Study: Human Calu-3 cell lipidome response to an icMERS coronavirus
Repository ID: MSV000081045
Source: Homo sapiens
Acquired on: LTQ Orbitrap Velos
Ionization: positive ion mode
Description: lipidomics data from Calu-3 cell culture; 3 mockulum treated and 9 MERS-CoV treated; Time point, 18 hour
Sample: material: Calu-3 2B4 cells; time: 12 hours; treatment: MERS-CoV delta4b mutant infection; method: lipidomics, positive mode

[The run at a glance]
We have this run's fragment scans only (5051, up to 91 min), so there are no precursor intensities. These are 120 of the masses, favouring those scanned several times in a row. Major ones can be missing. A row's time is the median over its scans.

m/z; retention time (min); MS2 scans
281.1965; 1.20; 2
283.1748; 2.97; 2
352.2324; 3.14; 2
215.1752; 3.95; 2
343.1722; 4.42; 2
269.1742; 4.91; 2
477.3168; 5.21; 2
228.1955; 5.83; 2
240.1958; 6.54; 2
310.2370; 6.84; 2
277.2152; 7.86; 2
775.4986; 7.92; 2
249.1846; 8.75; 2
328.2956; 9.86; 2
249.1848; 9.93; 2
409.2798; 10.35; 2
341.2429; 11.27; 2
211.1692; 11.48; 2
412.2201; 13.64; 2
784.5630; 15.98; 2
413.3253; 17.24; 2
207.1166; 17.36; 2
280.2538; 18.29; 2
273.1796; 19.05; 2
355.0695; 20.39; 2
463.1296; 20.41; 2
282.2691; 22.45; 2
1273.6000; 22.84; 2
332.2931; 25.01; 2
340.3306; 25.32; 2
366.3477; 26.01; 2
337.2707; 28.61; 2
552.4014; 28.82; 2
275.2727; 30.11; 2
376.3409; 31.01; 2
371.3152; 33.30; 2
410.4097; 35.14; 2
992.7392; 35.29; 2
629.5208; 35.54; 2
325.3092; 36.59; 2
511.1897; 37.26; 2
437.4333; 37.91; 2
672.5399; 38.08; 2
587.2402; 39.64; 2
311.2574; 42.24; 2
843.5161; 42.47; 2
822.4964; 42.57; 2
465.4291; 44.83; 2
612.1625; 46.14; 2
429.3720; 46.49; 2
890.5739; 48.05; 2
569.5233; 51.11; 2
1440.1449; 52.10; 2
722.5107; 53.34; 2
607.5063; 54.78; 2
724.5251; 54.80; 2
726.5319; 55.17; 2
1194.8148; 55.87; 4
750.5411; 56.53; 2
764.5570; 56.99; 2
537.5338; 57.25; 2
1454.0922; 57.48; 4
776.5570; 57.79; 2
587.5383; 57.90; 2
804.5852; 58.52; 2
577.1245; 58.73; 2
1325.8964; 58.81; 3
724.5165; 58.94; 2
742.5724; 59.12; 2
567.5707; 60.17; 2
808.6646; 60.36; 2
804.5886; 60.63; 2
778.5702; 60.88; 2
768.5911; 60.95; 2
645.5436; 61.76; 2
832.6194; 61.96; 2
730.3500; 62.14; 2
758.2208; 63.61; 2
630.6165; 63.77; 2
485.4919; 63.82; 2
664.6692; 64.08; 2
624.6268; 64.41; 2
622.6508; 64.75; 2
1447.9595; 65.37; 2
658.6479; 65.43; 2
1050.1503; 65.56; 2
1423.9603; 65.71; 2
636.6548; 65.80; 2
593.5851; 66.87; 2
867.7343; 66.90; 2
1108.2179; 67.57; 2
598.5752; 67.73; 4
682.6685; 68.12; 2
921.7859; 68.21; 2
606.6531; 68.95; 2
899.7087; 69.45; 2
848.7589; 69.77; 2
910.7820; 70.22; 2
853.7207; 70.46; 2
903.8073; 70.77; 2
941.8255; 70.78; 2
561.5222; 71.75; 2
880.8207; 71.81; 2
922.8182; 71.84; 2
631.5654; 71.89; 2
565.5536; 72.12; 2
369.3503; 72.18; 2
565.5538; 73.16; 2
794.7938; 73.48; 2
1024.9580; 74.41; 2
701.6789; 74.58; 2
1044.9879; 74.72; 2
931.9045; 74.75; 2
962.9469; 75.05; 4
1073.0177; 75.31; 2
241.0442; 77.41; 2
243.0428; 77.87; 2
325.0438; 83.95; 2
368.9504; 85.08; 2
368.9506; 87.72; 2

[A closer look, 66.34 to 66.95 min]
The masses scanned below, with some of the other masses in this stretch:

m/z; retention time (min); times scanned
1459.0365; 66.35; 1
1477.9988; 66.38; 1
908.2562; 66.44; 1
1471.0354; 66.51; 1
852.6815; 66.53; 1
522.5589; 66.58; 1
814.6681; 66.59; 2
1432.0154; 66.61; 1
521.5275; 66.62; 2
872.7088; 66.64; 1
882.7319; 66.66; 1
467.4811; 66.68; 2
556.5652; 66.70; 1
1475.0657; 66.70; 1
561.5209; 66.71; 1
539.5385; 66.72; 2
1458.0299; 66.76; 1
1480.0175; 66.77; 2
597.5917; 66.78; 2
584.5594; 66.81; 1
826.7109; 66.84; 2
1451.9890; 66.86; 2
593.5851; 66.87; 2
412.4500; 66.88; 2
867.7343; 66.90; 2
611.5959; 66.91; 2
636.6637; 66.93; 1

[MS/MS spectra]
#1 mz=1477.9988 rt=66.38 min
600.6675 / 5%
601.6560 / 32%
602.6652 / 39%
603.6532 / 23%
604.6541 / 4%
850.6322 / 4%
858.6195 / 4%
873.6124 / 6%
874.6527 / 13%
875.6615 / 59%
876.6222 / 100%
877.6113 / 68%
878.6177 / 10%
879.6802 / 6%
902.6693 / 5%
Ion formula probably C81H148NaO17P2+. This scan alone may not settle the call. Much of the strong signal is not assigned to this ion.

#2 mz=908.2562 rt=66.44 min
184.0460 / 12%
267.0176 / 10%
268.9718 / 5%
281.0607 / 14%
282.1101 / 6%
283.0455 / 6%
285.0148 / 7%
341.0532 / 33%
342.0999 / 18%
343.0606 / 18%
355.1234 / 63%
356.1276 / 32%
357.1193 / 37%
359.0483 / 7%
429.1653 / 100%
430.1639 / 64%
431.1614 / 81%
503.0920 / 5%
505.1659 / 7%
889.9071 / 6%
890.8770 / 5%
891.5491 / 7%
Likely siloxane background ion. This scan alone may not settle the call.

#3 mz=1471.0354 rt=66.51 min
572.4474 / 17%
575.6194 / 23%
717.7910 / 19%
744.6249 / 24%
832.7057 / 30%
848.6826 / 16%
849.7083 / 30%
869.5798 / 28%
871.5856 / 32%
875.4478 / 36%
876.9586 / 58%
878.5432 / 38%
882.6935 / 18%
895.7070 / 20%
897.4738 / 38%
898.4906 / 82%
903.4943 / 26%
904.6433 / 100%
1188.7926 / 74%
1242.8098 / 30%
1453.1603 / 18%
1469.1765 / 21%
Ion formula probably C81H150NO17P2+. Much of the strong signal is not assigned to this ion.

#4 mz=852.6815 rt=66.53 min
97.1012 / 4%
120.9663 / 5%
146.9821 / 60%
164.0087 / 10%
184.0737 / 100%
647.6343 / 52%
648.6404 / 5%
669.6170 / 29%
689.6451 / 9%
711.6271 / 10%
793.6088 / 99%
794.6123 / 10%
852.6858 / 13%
Ion formula probably C48H96NNaO7P+. Likely class: Glycerophospholipids.
Peak formulas, by exact mass:
  97.1012 C7H13+
  146.9821 C2H5NaO4P+
  164.0087 C2H8NNaO4P+
  793.6088 C45H87NaO7P+ (loss of C3H9N)
  852.6858 precursor

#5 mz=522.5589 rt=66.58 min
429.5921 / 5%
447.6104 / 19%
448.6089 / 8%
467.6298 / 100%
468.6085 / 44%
Likely inorganic or metal-containing ion. This scan alone may not settle the call.

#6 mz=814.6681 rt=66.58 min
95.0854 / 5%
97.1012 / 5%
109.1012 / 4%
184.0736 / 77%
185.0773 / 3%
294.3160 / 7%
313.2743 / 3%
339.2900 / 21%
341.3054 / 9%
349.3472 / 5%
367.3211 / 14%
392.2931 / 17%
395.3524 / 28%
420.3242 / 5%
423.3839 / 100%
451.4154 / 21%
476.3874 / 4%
Ion formula C47H93NO7P+; adduct and structure open. Likely class: Glycerophospholipids.
Peak formulas, by exact mass:
  95.0854 C7H11+
  97.1012 C7H13+
  109.1012 C8H13+
  184.0736 C5H15NO4P+
  294.3160 C20H40N+
  339.2900 C21H39O3+
  341.3054 C21H41O3+
  349.3472 C24H45O+
  367.3211 C23H43O3+
  392.2931 C20H43NO4P+
  395.3524 C25H47O3+
  420.3242 C22H47NO4P+
  423.3839 C27H51O3+
  451.4154 C29H55O3+

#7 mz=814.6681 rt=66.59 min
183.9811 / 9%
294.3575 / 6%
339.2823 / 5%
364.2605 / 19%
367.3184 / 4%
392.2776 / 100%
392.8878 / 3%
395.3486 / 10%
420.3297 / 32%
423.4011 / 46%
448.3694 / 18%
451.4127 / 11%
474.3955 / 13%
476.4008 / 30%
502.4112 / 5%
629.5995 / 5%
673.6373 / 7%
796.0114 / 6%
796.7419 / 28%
Ion formula C47H93NO7P+; adduct and structure open. This scan alone may not settle the call.

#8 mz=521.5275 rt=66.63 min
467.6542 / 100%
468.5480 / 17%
Likely inorganic or metal-containing ion.

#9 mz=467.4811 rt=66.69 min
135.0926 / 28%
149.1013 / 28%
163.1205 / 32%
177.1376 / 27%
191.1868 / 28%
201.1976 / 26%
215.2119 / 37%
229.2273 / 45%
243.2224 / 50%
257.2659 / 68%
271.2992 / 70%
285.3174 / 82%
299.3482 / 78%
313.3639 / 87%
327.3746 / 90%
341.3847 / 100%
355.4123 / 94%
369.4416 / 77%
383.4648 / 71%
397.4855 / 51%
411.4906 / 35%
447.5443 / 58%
Ion formula probably C31H63O2+. This scan alone may not settle the call. Much of the strong signal is not assigned to this ion.

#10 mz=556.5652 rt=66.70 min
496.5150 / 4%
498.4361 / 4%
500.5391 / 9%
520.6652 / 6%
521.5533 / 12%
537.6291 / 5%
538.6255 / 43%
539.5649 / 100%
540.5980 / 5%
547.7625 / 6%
Ion formula probably C35H74NO3+.

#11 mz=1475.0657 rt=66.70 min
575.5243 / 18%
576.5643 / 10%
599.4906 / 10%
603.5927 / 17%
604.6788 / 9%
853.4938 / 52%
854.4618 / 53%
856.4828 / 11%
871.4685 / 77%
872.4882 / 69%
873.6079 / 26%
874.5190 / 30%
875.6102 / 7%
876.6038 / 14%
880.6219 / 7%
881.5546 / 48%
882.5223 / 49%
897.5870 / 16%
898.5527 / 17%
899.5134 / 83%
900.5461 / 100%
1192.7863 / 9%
Ion formula probably C81H154NO17P2+. Much of the strong signal is not assigned to this ion.

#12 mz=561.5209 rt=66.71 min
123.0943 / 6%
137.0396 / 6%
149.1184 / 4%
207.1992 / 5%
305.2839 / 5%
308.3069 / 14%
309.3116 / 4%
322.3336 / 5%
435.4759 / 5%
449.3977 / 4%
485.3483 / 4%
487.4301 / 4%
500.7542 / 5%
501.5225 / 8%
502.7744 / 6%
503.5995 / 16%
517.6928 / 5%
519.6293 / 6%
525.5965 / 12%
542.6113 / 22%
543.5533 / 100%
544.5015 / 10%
Ion formula probably C35H70NaO3+. Another ion of the same compound would help confirm this.

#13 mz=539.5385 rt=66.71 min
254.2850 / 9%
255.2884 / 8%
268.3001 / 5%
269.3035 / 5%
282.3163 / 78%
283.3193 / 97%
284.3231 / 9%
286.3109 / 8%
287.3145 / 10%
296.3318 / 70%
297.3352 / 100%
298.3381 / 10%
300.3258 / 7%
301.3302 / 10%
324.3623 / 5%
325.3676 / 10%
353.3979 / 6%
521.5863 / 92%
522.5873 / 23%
Ion formula C35H71O3+; adduct and structure open. This scan alone may not settle the call.

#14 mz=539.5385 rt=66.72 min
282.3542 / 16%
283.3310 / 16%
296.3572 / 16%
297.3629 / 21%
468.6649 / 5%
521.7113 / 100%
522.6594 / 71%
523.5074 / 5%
Ion formula C35H71O3+; adduct and structure open. This scan alone may not settle the call.

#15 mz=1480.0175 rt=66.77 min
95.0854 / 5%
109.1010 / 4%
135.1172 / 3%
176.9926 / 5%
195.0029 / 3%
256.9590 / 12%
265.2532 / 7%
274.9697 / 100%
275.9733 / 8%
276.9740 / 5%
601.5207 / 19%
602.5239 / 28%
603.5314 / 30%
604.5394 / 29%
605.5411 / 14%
Ion formula probably C81H148NaO17P2+. The selected precursor is its M+2 isotope peak.

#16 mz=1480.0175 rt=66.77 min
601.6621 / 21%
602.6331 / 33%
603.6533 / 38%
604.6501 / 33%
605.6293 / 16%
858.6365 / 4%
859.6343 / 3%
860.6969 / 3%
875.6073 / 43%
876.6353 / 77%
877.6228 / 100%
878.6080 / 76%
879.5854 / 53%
Ion formula probably C81H148NaO17P2+. The selected precursor is its M+2 isotope peak.

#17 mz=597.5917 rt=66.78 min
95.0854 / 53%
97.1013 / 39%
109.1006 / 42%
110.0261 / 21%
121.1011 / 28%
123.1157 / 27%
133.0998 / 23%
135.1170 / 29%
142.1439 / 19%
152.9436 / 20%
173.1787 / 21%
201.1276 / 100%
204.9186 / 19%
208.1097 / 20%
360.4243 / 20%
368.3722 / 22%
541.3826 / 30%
Ion formula probably C37H77N2O3+. Another ion of the same compound would help confirm this.

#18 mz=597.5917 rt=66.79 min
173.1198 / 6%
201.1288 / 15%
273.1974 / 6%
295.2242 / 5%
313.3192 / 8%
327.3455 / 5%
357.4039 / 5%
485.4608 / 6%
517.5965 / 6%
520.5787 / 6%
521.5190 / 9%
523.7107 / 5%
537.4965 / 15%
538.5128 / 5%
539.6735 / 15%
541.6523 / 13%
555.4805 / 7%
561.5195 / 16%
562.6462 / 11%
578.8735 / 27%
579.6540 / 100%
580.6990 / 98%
Ion formula probably C37H77N2O3+. Another ion of the same compound would help confirm this.

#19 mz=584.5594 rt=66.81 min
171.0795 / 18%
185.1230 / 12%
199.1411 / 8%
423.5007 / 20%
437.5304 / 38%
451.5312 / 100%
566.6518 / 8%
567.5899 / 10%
Ion formula probably C36H74NO4+. This scan alone may not settle the call.

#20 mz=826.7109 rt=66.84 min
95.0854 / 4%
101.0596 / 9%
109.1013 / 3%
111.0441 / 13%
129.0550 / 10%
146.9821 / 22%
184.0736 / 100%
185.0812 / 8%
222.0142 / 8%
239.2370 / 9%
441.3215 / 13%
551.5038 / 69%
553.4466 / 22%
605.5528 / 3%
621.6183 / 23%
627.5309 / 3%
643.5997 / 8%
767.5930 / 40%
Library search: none. No formula scored well. Low-mass fragments fit 129.0550 C6H9O3+, 111.0441 C6H7O2+, 101.0596 C5H9O2+.

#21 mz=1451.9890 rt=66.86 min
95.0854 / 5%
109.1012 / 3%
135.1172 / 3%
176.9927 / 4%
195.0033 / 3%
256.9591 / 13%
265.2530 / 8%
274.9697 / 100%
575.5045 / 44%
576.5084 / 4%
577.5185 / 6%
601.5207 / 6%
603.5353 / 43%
C79H146NaO17P2+; most likely C79H146O17P2 as [M+Na]+. No structure assigned. Likely class: Glycerophospholipids.
Peak formulas, by exact mass:
  95.0854 C7H11+
  256.9591 C3H8NaO8P2+
  265.2530 C18H33O+
  274.9697 C3H10NaO9P2+

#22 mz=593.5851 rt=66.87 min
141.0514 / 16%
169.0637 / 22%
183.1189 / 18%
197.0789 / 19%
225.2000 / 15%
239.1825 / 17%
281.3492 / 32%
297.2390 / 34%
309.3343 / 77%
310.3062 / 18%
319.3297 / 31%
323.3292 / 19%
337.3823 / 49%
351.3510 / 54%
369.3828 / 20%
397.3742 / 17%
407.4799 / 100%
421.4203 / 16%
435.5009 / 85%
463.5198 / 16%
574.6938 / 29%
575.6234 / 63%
Ion formula probably C39H77O3+. This scan alone may not settle the call.

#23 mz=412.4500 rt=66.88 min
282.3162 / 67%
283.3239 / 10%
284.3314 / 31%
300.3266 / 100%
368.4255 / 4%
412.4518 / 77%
C27H58NO+; most likely C27H58NO as [M]+. No structure assigned. Likely class: Organonitrogen compounds.
Peak formulas, by exact mass:
  282.3162 C19H40N+ (loss of C8H18O)
  284.3314 C19H42N+ (loss of C8H16O)
  300.3266 C19H42NO+ (loss of C8H16)
  412.4518 precursor

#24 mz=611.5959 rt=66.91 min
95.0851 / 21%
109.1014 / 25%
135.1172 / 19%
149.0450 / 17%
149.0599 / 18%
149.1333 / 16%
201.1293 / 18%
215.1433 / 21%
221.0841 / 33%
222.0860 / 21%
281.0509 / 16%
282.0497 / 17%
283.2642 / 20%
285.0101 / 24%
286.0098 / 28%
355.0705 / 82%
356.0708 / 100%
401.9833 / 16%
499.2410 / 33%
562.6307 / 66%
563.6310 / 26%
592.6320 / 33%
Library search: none. No formula scored well. Low-mass fragments fit 149.1333 C11H17+, 149.0450 C5H9O5+, 135.1172 C10H15+, 109.1014 C8H13+, 95.0851 C7H11+.

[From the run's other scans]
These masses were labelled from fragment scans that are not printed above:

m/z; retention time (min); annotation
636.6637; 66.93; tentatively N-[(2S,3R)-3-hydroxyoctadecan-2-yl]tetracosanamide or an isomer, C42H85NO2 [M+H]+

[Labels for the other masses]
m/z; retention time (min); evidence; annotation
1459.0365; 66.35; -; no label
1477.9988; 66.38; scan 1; tentatively C81H148NaO17P2+ (the spectrum may be mixed)
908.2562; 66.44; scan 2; probably a siloxane background ion
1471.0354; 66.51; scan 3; tentatively C81H150NO17P2+ (the spectrum may be mixed)
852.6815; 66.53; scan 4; tentatively C48H96NNaO7P+
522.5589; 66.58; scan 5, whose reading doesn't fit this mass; no label
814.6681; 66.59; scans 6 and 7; C47H93NO7P+
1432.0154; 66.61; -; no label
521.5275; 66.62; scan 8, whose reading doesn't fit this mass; no label
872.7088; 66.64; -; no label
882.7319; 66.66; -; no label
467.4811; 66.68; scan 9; tentatively C31H63O2+ (the spectrum may be mixed)
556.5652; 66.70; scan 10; tentatively C35H74NO3+
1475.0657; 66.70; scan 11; tentatively C81H154NO17P2+ (the spectrum may be mixed)
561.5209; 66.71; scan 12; tentatively C35H70NaO3+
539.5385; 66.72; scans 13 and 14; probably C35H71O3+
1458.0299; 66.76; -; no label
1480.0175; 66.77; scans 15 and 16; perhaps an isotope peak of C81H148NaO17P2+
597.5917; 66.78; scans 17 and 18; tentatively C37H77N2O3+
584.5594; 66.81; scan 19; tentatively C36H74NO4+
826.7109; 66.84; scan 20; no label
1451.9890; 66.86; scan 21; probably C79H146O17P2 [M+Na]+
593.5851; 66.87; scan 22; tentatively C39H77O3+
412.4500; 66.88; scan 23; probably C27H58NO [M]+
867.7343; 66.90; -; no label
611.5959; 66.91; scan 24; no label